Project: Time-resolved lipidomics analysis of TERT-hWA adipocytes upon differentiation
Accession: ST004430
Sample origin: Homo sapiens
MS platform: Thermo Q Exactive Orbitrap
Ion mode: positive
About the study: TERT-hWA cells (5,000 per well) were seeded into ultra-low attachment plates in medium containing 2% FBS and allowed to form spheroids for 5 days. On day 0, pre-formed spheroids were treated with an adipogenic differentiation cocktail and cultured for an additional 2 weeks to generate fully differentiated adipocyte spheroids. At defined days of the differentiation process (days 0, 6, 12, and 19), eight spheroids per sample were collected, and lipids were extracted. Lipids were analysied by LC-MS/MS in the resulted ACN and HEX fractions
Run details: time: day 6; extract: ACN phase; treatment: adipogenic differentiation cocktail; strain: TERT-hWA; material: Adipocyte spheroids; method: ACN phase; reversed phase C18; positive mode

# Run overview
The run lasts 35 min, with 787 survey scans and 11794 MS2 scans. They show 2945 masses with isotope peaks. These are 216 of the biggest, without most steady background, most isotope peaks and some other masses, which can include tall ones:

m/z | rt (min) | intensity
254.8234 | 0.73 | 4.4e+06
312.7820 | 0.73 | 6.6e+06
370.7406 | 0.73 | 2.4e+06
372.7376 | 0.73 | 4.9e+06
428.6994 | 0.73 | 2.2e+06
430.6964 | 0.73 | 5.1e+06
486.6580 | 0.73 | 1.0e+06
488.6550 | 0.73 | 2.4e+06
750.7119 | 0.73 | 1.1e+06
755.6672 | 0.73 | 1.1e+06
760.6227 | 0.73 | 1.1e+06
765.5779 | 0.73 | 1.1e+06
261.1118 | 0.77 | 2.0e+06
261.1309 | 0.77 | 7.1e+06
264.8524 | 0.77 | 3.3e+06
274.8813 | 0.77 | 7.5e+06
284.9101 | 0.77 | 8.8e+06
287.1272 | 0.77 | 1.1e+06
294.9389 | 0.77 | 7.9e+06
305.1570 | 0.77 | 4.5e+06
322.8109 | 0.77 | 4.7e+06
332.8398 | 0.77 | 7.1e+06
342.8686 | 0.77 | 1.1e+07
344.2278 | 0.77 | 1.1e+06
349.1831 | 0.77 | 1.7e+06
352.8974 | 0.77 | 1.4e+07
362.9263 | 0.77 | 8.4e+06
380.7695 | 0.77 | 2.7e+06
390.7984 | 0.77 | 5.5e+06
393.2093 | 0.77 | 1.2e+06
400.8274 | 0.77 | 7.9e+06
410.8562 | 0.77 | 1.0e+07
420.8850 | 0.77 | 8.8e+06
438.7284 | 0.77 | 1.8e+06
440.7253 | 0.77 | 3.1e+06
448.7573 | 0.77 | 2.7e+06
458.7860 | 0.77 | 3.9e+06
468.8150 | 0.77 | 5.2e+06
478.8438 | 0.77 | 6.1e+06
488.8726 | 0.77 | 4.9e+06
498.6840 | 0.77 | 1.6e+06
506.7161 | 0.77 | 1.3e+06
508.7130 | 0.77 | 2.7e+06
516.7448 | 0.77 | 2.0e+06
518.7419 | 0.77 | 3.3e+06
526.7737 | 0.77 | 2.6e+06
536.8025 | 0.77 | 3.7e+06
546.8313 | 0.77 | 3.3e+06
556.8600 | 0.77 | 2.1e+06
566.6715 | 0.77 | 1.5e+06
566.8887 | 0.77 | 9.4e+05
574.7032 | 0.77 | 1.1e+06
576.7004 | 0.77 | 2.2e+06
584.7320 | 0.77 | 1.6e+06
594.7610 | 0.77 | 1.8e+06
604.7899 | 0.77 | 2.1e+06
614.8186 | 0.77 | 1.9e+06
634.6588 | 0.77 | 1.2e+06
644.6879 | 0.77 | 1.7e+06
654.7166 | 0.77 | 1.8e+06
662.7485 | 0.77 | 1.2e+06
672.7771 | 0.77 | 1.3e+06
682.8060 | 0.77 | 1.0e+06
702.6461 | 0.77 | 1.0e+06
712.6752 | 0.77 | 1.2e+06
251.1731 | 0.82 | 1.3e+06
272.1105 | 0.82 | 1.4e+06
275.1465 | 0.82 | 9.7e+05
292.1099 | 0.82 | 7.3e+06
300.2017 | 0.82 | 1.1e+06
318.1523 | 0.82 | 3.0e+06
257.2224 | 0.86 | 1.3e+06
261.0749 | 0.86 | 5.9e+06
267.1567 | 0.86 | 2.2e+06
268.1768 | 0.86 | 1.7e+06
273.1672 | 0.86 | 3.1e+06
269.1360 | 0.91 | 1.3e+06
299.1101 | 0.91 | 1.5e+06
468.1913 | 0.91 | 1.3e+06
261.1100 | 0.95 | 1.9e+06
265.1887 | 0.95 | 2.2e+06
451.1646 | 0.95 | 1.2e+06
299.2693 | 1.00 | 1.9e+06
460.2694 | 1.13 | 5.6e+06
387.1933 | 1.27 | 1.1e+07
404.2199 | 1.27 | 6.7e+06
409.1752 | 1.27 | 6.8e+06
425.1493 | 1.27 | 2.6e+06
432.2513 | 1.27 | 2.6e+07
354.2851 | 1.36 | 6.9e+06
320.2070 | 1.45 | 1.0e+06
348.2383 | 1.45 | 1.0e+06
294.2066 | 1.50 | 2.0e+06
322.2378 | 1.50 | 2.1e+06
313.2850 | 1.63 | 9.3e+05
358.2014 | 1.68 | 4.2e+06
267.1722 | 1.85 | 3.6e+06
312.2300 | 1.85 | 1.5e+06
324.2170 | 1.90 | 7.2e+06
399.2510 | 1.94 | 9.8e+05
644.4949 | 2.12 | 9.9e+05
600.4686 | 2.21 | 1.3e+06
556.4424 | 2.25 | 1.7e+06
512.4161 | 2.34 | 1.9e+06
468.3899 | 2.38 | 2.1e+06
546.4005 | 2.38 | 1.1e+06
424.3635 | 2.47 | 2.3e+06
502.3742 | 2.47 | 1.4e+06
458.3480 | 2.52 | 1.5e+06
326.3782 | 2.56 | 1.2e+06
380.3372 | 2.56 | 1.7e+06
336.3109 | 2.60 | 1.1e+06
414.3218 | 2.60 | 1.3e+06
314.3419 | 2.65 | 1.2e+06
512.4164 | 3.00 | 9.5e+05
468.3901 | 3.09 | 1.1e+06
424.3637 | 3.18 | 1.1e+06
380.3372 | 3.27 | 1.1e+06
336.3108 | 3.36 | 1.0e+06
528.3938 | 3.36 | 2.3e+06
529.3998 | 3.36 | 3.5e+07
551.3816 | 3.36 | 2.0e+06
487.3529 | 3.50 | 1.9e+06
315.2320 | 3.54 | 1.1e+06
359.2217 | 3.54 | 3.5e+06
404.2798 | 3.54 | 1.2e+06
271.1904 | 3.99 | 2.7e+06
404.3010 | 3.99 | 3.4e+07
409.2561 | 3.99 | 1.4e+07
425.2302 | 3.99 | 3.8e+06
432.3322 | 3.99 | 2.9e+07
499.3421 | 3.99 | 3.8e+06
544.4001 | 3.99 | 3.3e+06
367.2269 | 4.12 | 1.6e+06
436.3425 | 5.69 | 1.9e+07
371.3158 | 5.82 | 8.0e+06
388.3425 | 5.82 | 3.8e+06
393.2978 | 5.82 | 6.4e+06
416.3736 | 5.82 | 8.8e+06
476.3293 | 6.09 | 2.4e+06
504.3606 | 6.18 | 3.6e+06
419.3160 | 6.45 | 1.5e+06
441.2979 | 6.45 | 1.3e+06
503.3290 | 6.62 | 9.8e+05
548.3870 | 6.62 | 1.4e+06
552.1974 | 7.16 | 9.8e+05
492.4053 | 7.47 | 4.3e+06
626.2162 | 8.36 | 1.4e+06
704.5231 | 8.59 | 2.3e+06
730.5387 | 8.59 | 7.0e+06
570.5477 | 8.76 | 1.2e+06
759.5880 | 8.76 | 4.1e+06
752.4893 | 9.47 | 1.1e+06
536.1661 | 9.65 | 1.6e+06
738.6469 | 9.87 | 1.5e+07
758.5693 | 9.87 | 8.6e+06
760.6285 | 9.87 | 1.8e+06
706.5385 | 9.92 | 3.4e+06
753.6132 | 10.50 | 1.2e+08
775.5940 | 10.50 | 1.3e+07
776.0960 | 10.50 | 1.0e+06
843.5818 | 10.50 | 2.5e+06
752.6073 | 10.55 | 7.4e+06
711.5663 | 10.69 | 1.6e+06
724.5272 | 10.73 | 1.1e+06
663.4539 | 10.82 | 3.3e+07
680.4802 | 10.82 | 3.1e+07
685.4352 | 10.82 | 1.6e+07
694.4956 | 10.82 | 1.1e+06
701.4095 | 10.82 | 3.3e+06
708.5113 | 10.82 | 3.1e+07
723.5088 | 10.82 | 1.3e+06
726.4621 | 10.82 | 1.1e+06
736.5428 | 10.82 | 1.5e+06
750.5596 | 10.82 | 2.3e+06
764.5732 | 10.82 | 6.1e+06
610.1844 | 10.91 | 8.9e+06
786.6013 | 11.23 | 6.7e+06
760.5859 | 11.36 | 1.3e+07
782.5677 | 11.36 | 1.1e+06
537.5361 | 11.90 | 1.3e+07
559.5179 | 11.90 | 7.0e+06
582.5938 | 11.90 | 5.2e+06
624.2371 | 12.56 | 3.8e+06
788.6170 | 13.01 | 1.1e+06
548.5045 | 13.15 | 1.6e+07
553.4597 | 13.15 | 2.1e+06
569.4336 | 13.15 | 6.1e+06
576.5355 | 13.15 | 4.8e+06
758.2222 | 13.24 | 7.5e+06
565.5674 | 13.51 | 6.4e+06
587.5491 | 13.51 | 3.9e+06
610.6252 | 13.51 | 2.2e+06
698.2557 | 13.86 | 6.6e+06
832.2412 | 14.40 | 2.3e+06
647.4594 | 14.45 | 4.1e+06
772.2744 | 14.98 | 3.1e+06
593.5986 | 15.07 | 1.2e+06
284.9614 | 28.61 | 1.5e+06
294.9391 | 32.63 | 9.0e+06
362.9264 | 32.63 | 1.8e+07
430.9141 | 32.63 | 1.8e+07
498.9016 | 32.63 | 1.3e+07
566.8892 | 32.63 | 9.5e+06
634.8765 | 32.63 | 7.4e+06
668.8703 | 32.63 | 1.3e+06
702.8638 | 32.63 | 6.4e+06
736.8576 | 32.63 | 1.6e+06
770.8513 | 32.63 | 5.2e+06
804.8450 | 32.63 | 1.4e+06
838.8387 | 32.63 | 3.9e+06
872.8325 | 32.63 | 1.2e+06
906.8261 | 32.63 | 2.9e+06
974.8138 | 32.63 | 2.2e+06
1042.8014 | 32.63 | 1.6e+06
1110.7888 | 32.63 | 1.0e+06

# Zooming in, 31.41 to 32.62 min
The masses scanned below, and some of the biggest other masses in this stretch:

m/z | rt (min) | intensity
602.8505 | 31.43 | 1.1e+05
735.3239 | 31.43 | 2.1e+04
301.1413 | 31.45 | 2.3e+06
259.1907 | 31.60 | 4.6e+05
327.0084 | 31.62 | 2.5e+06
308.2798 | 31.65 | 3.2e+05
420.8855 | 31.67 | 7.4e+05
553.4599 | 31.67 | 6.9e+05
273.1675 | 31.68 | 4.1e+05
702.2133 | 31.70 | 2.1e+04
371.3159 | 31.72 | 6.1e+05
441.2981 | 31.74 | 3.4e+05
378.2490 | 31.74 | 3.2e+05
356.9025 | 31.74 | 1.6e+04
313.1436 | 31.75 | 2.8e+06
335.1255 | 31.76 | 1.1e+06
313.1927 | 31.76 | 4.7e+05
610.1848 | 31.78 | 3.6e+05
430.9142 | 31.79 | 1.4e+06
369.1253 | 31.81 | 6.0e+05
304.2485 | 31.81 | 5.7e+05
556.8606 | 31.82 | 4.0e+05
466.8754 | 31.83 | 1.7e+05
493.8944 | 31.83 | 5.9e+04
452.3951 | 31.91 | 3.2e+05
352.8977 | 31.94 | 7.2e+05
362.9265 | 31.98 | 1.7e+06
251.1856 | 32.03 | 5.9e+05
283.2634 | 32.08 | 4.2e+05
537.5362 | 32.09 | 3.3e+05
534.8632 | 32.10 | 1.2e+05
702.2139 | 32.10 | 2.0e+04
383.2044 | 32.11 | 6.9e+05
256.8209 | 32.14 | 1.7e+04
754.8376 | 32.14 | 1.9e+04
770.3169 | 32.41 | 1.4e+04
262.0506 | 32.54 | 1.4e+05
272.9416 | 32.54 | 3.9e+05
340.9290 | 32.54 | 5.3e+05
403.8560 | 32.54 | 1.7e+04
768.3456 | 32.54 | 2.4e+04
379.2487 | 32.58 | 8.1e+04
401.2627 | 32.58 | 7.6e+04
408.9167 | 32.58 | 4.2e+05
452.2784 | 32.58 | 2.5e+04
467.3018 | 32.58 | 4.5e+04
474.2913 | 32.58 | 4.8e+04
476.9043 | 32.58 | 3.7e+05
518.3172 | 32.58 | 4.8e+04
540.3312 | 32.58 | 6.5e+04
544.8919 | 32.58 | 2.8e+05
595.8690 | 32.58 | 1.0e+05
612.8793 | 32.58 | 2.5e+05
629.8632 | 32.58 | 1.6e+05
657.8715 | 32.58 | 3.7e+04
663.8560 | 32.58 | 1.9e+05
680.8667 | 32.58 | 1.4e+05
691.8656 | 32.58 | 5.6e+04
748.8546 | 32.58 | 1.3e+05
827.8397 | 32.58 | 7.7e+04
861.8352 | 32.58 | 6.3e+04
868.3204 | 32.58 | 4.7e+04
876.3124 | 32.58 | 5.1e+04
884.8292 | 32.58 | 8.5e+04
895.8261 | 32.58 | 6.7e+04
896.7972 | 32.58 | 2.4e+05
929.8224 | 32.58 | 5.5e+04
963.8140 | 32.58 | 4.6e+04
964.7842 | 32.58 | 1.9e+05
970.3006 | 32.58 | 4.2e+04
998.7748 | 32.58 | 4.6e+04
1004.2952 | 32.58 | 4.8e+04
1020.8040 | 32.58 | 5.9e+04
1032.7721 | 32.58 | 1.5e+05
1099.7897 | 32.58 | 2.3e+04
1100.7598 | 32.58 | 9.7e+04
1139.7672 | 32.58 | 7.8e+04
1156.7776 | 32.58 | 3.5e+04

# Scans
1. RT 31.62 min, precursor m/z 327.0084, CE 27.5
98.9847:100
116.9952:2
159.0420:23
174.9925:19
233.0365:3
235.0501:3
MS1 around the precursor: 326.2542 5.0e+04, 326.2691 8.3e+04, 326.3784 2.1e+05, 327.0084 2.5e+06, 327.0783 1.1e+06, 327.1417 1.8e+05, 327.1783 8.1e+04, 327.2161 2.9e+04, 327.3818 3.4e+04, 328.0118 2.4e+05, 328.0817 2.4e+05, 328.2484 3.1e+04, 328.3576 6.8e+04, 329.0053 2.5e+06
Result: Tentative composition C9H19Cl3O4P+.

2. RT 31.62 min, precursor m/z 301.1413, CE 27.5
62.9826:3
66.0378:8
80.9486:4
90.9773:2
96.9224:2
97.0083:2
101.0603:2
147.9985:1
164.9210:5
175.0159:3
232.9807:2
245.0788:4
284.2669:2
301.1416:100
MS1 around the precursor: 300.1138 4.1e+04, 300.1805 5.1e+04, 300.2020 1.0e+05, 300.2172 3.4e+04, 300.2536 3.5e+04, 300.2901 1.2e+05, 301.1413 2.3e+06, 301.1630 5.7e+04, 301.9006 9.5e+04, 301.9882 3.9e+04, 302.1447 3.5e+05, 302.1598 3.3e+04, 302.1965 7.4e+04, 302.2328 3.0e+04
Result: Tentative composition C16H22NaO4+.

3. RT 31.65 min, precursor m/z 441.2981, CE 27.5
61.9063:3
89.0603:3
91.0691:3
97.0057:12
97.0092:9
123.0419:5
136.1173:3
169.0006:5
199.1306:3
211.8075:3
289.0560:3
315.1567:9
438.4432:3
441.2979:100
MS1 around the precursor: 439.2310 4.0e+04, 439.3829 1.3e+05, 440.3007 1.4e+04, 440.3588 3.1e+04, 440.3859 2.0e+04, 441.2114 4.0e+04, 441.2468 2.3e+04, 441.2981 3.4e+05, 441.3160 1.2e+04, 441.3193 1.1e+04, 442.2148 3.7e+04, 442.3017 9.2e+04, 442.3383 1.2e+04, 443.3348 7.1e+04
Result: Composition C26H42NaO4+; not identified further. This ion alone may not settle the call.

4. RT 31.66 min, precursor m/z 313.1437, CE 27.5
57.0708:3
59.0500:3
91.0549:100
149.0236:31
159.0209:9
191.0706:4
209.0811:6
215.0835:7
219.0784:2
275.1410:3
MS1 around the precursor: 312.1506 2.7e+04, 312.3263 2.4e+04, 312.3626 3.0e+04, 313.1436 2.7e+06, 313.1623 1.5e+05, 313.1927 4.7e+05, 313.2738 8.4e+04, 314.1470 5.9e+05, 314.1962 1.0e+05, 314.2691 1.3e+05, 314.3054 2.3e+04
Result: [M+H]+ of C19H20O4; probably Benzyl butyl phthalate, CCCCOC(=O)c1ccccc1C(=O)OCc1ccccc1 or a near isomer. (p = 0.83). Class: Benzene and substituted derivatives.
Peak formulas, by exact mass: 209.0811 C11H13O4+ | 191.0706 C11H11O3+ | 149.0236 C8H5O3+ | 91.0549 C7H7+

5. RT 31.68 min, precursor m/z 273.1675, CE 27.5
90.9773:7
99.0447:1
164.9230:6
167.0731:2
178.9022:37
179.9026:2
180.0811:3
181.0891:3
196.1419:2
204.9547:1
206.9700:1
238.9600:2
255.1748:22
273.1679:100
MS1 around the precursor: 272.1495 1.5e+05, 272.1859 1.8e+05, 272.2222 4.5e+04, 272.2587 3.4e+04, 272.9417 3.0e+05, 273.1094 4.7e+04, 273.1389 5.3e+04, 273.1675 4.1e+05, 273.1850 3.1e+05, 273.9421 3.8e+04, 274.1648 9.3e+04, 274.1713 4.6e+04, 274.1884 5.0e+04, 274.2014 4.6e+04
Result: Composition C12H26NaO5+; not identified further. This ion alone may not settle the call. The spectrum may be mixed.

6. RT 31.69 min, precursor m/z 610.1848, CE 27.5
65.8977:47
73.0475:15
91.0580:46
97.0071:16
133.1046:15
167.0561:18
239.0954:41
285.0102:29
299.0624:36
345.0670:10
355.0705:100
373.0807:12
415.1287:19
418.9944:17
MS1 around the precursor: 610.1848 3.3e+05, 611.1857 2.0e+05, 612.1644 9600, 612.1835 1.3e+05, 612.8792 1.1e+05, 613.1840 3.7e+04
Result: Likely siloxane background ion. A better scan would help confirm this. (p = 0.93)

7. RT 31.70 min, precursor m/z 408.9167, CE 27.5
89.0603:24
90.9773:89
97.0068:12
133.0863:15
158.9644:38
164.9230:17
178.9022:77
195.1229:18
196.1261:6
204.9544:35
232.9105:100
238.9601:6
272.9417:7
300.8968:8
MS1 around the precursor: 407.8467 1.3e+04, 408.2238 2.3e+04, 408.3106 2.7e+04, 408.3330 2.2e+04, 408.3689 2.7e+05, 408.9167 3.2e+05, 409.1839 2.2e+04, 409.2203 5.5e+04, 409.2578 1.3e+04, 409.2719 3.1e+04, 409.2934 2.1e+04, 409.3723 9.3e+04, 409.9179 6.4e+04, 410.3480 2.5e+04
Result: Likely inorganic or metal-containing ion. (p = 0.80)

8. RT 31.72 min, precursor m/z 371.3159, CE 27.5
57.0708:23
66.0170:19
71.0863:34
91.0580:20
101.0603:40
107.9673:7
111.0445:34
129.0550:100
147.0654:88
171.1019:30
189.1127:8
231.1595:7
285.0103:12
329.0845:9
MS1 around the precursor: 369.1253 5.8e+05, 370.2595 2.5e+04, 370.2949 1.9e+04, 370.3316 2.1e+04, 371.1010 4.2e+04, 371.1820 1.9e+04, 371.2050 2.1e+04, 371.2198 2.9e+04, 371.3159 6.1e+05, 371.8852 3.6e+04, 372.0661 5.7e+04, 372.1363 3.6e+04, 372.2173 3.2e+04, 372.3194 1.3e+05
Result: [M+H]+ of C22H42O4; best candidate, uncertain: Di(2-ethylhexyl) adipate, CCCCC(CC)COC(=O)CCCCC(=O)OCC(CC)CCCC. (p = 0.67).
Peak formulas, by exact mass: 231.1595 C12H23O4+ | 189.1127 C9H17O4+ | 171.1019 C9H15O3+ | 147.0654 C6H11O4+ | 129.0550 C6H9O3+ | 111.0445 C6H7O2+ | 101.0603 C5H9O2+ | 71.0863 C5H11+ | 57.0708 C4H9+
Possible structures for C22H42O4 [M+H]+ (probability): Di(2-ethylhexyl) adipate, CCCCC(CC)COC(=O)CCCCC(=O)OCC(CC)CCCC, p=0.67 | Dioctyl adipate, CCCCCCCCOC(=O)CCCCC(=O)OCCCCCCCC, p=0.08 | none of these, p=0.25

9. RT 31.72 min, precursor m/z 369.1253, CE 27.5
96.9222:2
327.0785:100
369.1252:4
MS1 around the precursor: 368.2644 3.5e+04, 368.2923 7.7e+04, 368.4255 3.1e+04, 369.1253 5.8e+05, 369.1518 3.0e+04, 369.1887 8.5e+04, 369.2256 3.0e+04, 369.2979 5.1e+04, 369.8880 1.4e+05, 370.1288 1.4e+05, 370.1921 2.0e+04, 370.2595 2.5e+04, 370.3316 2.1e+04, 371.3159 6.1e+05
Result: [M+H]+ of C21H21O4P; best candidate, uncertain: 2-Isopropylphenyl diphenyl phosphate, CC(C)c1ccccc1OP(=O)(Oc1ccccc1)Oc1ccccc1. (p = 0.57). Class: Organic phosphoric acids and derivatives.
Peak formulas, by exact mass: 369.1252 C21H22O4P+ (precursor) | 327.0785 C18H16O4P+
Possible structures for C21H21O4P [M+H]+ (probability): 2-Isopropylphenyl diphenyl phosphate, CC(C)c1ccccc1OP(=O)(Oc1ccccc1)Oc1ccccc1, p=0.57 | diphenyl (4-propan-2-ylphenyl) phosphate, CC(C)c1ccc(OP(=O)(Oc2ccccc2)Oc2ccccc2)cc1, p=0.16 | none of these, p=0.27

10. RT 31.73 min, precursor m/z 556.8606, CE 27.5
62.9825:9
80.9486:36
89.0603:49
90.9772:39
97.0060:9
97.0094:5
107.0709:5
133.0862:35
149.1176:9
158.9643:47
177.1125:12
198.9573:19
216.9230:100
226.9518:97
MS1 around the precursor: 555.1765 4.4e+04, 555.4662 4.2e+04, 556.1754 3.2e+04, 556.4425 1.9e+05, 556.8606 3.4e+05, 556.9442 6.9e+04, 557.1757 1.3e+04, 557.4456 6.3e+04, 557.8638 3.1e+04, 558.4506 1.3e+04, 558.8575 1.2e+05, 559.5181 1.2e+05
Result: Likely inorganic or metal-containing ion. (p = 0.80)

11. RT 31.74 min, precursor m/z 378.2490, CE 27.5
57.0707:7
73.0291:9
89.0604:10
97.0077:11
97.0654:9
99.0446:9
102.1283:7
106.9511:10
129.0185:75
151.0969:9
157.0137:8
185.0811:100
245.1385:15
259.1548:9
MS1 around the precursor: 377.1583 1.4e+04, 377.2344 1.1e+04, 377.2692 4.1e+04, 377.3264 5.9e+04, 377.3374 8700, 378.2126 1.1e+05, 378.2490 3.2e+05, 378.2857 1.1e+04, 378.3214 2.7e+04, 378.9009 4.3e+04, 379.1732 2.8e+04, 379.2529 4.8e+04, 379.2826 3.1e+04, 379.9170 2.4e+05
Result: [M+NH4]+ of C18H32O7, probably Tributyl citrate, CCCCOC(=O)CC(O)(CC(=O)OCCCC)C(=O)OCCCC. (p = 0.78). Class: Carboxylic acids and derivatives.
Peak formulas, by exact mass: 259.1548 C13H23O5+ | 245.1385 C12H21O5+ (*C(O)(CC(=O)OCCCC)C(=O)OCCCC) | 185.0811 C9H13O4+ | 157.0137 C6H5O5+ | 151.0969 C6H15O4+ | 129.0185 C5H5O4+ | 99.0446 C5H7O2+ | 97.0654 C6H9O+ | 89.0604 C4H9O2+ | 73.0291 C3H5O2+ | 57.0707 C4H9+ (*CCCC)
Possible structures for C18H32O7 [M+NH4]+ (probability): Tributyl citrate, CCCCOC(=O)CC(O)(CC(=O)OCCCC)C(=O)OCCCC, p=0.78 | tris(2-methylpropyl) 2-hydroxypropane-1,2,3-tricarboxylate, CC(C)COC(=O)CC(O)(CC(=O)OCC(C)C)C(=O)OCC(C)C, p=0.05 | none of these, p=0.17

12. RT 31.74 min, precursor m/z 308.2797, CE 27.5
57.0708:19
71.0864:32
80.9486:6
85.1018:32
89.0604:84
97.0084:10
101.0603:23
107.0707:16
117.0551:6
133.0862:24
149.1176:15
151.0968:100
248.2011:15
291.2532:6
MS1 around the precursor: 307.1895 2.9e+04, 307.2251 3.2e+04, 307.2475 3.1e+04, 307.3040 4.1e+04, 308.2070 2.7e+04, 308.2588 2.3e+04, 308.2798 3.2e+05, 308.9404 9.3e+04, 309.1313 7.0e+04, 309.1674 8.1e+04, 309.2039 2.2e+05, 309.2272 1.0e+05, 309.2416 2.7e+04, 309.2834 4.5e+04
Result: [M+NH4]+ of C16H34O4; a weak lead is 2-[2-(2-decoxyethoxy)ethoxy]ethanol, CCCCCCCCCCOCCOCCOCCO or something close to it. (p = 0.51). Class: Organooxygen compounds.
Peak formulas, by exact mass: 291.2532 C16H35O4+ | 151.0968 C6H15O4+ | 149.1176 C7H17O3+ | 117.0551 C5H9O3+ | 107.0707 C4H11O3+ | 101.0603 C5H9O2+ | 85.1018 C6H13+ | 71.0864 C5H11+ | 57.0708 C4H9+
Possible structures for C16H34O4 [M+NH4]+ (probability): 2-[2-(2-decoxyethoxy)ethoxy]ethanol, CCCCCCCCCCOCCOCCOCCO, p=0.39 | 2-[2-(2-decan-2-yloxyethoxy)ethoxy]ethanol, CCCCCCCCC(C)OCCOCCOCCO, p=0.18 | none of these, p=0.43

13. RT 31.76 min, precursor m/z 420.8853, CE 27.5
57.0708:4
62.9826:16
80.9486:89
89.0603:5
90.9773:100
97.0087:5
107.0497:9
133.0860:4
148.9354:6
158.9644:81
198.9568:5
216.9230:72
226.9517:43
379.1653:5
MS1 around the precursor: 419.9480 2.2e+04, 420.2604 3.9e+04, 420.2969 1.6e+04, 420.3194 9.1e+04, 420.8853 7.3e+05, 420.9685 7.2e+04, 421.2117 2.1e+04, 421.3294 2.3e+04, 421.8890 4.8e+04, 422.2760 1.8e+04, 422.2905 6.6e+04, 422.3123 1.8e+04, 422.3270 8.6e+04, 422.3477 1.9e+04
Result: Likely inorganic or metal-containing ion. (p = 0.80)

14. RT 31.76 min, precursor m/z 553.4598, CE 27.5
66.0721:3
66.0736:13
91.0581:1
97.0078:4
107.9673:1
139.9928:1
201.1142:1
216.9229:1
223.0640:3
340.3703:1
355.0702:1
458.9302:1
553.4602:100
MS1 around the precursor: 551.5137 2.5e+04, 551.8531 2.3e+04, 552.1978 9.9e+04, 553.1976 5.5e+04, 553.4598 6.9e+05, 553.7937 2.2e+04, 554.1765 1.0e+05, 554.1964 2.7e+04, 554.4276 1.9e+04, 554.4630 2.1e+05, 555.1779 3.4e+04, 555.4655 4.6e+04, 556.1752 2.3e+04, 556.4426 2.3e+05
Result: Composition C35H62NaO3+; not identified further. This ion alone may not settle the call.

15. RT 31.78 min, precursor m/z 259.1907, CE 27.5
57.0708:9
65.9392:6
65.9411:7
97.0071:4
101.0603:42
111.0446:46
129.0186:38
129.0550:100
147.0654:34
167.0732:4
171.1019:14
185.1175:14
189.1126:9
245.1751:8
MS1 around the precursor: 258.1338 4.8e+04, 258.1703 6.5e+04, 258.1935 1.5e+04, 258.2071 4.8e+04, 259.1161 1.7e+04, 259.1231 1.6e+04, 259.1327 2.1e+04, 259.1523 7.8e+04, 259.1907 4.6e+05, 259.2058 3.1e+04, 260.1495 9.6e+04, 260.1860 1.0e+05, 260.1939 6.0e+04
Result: C14H27O4+; most likely C14H26O4 as [M+H]+. No structure assigned. (p = 1.00). Class: Fatty Acyls.
Peak formulas, by exact mass: 245.1751 C13H25O4+ | 189.1126 C9H17O4+ | 185.1175 C10H17O3+ | 171.1019 C9H15O3+ | 147.0654 C6H11O4+ | 129.0550 C6H9O3+ | 111.0446 C6H7O2+ | 101.0603 C5H9O2+ | 57.0708 C4H9+

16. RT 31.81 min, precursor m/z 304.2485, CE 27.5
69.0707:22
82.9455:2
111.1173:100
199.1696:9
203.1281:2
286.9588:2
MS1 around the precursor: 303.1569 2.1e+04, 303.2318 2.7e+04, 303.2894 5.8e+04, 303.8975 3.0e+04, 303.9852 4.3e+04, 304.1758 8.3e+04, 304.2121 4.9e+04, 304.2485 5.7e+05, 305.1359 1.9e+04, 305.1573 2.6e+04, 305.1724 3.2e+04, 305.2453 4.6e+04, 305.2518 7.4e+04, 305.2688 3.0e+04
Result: [M+NH4]+ of C16H30O4, probably 2,2,4-Trimethyl-1,3-pentadienol diisobutyrate, CC(C)C(=O)OCC(C)(C)C(OC(=O)C(C)C)C(C)C. (p = 0.88). Class: Carboxylic acids and derivatives.
Peak formulas, by exact mass: 199.1696 C12H23O2+ | 111.1173 C8H15+ | 69.0707 C5H9+
Possible structures for C16H30O4 [M+NH4]+ (probability): 2,2,4-Trimethyl-1,3-pentadienol diisobutyrate, CC(C)C(=O)OCC(C)(C)C(OC(=O)C(C)C)C(C)C, p=0.88 | (3-butanoyloxy-2,2,4-trimethylpentyl) butanoate, CCCC(=O)OCC(C)(C)C(OC(=O)CCC)C(C)C, p=0.04 | none of these, p=0.08

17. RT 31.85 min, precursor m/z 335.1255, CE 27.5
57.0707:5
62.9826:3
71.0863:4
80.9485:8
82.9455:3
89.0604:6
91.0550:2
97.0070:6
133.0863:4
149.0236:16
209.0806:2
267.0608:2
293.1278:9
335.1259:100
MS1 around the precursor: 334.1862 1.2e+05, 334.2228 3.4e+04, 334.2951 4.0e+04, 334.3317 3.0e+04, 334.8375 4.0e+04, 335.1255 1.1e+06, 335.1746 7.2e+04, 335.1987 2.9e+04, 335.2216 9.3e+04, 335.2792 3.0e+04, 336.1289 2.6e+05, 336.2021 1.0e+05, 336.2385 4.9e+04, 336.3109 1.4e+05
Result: [M+Na]+ of C19H20O4; probably Benzyl butyl phthalate, CCCCOC(=O)c1ccccc1C(=O)OCc1ccccc1 or a near isomer. (p = 0.77). Class: Benzene and substituted derivatives. This ion alone may not settle the call.
Peak formulas, by exact mass: 335.1259 C19H20NaO4+ (precursor) | 209.0806 C11H13O4+ | 149.0236 C8H5O3+ | 91.0550 C7H7+ | 71.0863 C5H11+ | 57.0707 C4H9+

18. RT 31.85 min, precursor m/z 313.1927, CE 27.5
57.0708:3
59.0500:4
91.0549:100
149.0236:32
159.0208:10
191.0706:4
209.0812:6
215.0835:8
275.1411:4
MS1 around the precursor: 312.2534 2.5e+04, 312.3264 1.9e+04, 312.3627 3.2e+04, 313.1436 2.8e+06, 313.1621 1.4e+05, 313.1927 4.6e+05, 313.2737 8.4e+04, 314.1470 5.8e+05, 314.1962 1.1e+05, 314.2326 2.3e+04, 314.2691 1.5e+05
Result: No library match. Formula candidates: C17H30O3P+, score 0.21. By mass alone: 91.0549 C7H7+. The spectrum may be mixed.

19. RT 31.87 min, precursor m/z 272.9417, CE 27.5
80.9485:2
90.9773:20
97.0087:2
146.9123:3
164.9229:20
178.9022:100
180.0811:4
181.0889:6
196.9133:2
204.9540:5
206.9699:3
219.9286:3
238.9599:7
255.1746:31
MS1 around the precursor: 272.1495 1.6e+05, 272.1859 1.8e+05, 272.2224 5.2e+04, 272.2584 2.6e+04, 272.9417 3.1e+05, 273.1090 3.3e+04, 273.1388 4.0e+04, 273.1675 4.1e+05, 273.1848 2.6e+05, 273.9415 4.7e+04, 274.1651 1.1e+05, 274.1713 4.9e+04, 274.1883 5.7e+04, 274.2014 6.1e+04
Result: Likely inorganic or metal-containing ion. (p = 0.80) The spectrum may be mixed.

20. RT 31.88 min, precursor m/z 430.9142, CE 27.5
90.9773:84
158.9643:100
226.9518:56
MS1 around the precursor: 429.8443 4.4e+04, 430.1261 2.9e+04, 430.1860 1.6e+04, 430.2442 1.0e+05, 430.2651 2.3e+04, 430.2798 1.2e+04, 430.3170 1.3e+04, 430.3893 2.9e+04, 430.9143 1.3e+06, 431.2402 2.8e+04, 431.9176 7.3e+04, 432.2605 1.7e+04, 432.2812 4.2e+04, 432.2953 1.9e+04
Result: Likely salt cluster ion. (p = 0.84)

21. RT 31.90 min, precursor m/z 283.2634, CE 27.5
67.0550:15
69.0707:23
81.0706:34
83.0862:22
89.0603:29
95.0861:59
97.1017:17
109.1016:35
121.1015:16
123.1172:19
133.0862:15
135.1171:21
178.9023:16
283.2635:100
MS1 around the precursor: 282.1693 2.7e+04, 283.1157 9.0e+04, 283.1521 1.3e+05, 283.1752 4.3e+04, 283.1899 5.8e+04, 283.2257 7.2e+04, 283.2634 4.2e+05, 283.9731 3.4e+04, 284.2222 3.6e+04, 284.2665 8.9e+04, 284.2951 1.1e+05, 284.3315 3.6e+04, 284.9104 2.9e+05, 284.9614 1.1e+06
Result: C18H35O2+; most likely C18H34O2 as [M+H]+. No structure assigned. (p = 0.80) The spectrum may be mixed.
Peak formulas, by exact mass: 283.2635 C18H35O2+ (precursor) | 135.1171 C10H15+ | 123.1172 C9H15+ | 121.1015 C9H13+ | 109.1016 C8H13+ | 97.1017 C7H13+ | 95.0861 C7H11+ | 83.0862 C6H11+ | 81.0706 C6H9+ | 69.0707 C5H9+ | 67.0550 C5H7+

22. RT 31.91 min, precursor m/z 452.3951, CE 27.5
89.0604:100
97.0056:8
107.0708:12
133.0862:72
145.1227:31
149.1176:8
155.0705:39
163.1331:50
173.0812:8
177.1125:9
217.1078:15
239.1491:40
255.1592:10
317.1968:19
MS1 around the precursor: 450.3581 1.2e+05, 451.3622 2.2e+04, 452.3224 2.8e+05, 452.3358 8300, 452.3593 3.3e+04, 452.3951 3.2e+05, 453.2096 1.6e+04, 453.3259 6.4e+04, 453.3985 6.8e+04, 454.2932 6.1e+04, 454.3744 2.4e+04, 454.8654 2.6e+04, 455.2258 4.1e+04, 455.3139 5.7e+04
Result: C24H54NO6+; most likely C24H50O6 as [M+NH4]+. No structure assigned. (p = 0.79) The spectrum may be mixed.
Peak formulas, by exact mass: 239.1491 C10H23O6+ | 173.0812 C8H13O4+ | 163.1331 C8H19O3+ | 155.0705 C8H11O3+ | 149.1176 C7H17O3+ | 145.1227 C8H17O2+ | 107.0708 C4H11O3+
Possible structures for C24H50O6 [M+NH4]+ (probability): CCCCCCCCCCCCCCOCCOCCOCCOCCOCCO, p=0.15 | CCCCCCCCCCOCCOCCOCCOCCOCCOCCCC, p=0.09 | none of these, p=0.76

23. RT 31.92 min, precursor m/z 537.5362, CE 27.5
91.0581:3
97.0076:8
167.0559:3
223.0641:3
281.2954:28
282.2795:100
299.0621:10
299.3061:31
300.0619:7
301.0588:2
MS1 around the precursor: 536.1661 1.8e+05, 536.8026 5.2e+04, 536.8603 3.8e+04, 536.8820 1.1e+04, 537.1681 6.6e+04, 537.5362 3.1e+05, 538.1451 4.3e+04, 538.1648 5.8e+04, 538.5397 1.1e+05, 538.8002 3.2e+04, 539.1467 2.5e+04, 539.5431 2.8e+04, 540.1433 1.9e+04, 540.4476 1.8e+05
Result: [M+H]+ of C34H68N2O2; probably N-[2-(hexadecanoylamino)ethyl]hexadecanamide, CCCCCCCCCCCCCCCC(=O)NCCNC(=O)CCCCCCCCCCCCCCC or a near isomer. (p = 0.72).
Peak formulas, by exact mass: 299.3061 C18H39N2O+ | 282.2795 C18H36NO+ | 281.2954 C18H37N2+

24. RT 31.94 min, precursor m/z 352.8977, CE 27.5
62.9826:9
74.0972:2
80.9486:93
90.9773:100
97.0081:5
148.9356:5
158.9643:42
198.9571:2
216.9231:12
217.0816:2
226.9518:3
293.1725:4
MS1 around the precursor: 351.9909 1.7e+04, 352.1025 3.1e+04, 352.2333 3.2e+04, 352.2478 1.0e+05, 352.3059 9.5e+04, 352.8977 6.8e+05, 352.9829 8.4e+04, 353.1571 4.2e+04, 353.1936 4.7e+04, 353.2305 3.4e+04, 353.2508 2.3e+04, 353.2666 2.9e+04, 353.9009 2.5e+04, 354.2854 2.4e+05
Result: Likely inorganic or metal-containing ion. (p = 0.80)

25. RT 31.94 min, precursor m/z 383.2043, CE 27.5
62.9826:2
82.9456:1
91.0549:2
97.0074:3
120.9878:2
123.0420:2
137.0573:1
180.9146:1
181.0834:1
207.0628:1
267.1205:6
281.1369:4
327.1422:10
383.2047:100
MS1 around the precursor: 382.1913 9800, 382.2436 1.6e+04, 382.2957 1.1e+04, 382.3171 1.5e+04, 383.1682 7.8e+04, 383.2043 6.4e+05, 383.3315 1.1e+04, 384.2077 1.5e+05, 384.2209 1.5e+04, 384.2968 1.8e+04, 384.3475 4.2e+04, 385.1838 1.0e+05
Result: [M+Na]+ of C18H32O7, probably Tributyl citrate, CCCCOC(=O)CC(O)(CC(=O)OCCCC)C(=O)OCCCC. (p = 0.83). Class: Carboxylic acids and derivatives.
Peak formulas, by exact mass: 383.2047 C18H32NaO7+ (precursor) | 327.1422 C14H24NaO7+ | 281.1369 C13H22NaO5+ | 267.1205 C12H20NaO5+ | 207.0628 C9H12NaO4+ | 181.0834 C8H14NaO3+ | 137.0573 C6H10NaO2+ | 123.0420 C5H8NaO2+ | 91.0549 C7H7+
Possible structures for C18H32O7 [M+Na]+ (probability): Tributyl citrate, CCCCOC(=O)CC(O)(CC(=O)OCCCC)C(=O)OCCCC, p=0.83 | tris(2-methylpropyl) 2-hydroxypropane-1,2,3-tricarboxylate, CC(C)COC(=O)CC(O)(CC(=O)OCC(C)C)C(=O)OCC(C)C, p=0.05 | none of these, p=0.12

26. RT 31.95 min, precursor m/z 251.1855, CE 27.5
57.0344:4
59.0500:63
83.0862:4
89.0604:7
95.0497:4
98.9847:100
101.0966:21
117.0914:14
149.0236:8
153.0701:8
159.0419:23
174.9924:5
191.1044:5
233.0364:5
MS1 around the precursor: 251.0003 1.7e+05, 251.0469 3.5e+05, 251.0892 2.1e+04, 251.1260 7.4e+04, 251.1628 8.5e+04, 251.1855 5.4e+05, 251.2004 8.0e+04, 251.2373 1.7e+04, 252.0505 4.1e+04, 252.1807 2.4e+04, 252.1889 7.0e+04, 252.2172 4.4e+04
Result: C12H27O5+; most likely C12H26O5 as [M+H]+. No structure assigned. The spectrum may be mixed.

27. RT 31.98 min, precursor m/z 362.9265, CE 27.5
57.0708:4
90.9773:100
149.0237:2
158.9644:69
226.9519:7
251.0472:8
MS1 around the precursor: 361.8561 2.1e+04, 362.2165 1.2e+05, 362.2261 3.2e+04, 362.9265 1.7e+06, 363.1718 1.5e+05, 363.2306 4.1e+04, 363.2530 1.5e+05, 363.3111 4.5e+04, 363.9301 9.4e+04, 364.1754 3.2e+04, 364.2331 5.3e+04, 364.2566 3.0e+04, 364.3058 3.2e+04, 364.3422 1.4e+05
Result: Likely salt cluster ion. (p = 0.94)

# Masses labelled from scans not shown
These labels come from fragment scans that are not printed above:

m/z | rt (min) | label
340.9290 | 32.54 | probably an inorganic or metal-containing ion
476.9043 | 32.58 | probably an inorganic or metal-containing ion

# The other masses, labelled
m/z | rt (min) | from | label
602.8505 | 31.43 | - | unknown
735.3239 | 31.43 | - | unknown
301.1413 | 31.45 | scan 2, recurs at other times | tentatively C16H22NaO4+ (perhaps background, or a peak's tail)
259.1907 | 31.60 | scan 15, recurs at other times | probably C14H26O4 [M+H]+ (perhaps background, or a peak's tail)
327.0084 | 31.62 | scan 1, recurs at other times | tentatively C9H19Cl3O4P+ (perhaps background, or a peak's tail)
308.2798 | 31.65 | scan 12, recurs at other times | tentatively 2-[2-(2-decoxyethoxy)ethoxy]ethanol or an isomer, C16H34O4 [M+NH4]+, usually a lab contaminant (perhaps background, or a peak's tail)
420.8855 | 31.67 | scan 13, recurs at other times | probably an inorganic or metal-containing ion (perhaps background, or a peak's tail)
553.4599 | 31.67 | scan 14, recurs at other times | probably C35H62NaO3+ (perhaps background, or a peak's tail)
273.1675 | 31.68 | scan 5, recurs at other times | probably C12H26NaO5+ (the spectrum may be mixed) (perhaps background, or a peak's tail)
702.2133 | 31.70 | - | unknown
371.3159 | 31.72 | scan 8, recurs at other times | tentatively Di(2-ethylhexyl) adipate, C22H42O4 [M+H]+, usually a lab contaminant (perhaps background, or a peak's tail)
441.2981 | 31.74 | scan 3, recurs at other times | probably C26H42NaO4+ (perhaps background, or a peak's tail)
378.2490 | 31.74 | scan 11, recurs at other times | likely Tributyl citrate, C18H32O7 [M+NH4]+, usually a lab contaminant (perhaps background, or a peak's tail)
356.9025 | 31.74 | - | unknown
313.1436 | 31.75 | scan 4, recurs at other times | likely Benzyl butyl phthalate or an isomer, C19H20O4 [M+H]+, usually a lab contaminant (perhaps background, or a peak's tail)
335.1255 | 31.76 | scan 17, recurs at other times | likely Benzyl butyl phthalate or an isomer, C19H20O4 [M+Na]+, usually a lab contaminant (perhaps background, or a peak's tail)
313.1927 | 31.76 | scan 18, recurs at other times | unknown (perhaps background, or a peak's tail)
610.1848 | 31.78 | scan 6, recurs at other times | probably a siloxane background ion (perhaps background, or a peak's tail)
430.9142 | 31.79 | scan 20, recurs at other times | probably a salt cluster ion (perhaps background, or a peak's tail)
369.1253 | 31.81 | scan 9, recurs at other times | tentatively 2-Isopropylphenyl diphenyl phosphate, C21H21O4P [M+H]+, usually a lab contaminant (perhaps background, or a peak's tail)
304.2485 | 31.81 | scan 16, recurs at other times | likely 2,2,4-Trimethyl-1,3-pentadienol diisobutyrate, C16H30O4 [M+NH4]+, usually a lab contaminant (perhaps background, or a peak's tail)
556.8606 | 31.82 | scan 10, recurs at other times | probably an inorganic or metal-containing ion (perhaps background, or a peak's tail)
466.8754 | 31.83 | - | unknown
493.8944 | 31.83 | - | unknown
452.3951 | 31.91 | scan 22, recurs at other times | probably C24H50O6 [M+NH4]+ (the spectrum may be mixed) (perhaps background, or a peak's tail)
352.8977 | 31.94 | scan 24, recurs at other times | probably an inorganic or metal-containing ion (perhaps background, or a peak's tail)
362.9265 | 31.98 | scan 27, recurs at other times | probably a salt cluster ion (perhaps background, or a peak's tail)
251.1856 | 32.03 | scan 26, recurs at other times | probably C12H26O5 [M+H]+ (the spectrum may be mixed) (perhaps background, or a peak's tail)
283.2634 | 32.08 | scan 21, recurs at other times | probably C18H34O2 [M+H]+ (the spectrum may be mixed) (perhaps background, or a peak's tail)
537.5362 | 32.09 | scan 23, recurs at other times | likely N-[2-(hexadecanoylamino)ethyl]hexadecanamide or an isomer, C34H68N2O2 [M+H]+, usually a lab contaminant (perhaps background, or a peak's tail)
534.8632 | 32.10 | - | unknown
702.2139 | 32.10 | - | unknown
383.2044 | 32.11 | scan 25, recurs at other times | likely Tributyl citrate, C18H32O7 [M+Na]+, usually a lab contaminant (perhaps background, or a peak's tail)
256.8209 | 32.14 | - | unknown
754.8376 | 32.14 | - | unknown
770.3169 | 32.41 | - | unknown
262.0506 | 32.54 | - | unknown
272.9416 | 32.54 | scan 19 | probably an inorganic or metal-containing ion
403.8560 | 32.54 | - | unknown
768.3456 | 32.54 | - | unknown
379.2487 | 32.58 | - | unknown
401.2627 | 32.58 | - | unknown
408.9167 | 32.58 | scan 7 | probably an inorganic or metal-containing ion
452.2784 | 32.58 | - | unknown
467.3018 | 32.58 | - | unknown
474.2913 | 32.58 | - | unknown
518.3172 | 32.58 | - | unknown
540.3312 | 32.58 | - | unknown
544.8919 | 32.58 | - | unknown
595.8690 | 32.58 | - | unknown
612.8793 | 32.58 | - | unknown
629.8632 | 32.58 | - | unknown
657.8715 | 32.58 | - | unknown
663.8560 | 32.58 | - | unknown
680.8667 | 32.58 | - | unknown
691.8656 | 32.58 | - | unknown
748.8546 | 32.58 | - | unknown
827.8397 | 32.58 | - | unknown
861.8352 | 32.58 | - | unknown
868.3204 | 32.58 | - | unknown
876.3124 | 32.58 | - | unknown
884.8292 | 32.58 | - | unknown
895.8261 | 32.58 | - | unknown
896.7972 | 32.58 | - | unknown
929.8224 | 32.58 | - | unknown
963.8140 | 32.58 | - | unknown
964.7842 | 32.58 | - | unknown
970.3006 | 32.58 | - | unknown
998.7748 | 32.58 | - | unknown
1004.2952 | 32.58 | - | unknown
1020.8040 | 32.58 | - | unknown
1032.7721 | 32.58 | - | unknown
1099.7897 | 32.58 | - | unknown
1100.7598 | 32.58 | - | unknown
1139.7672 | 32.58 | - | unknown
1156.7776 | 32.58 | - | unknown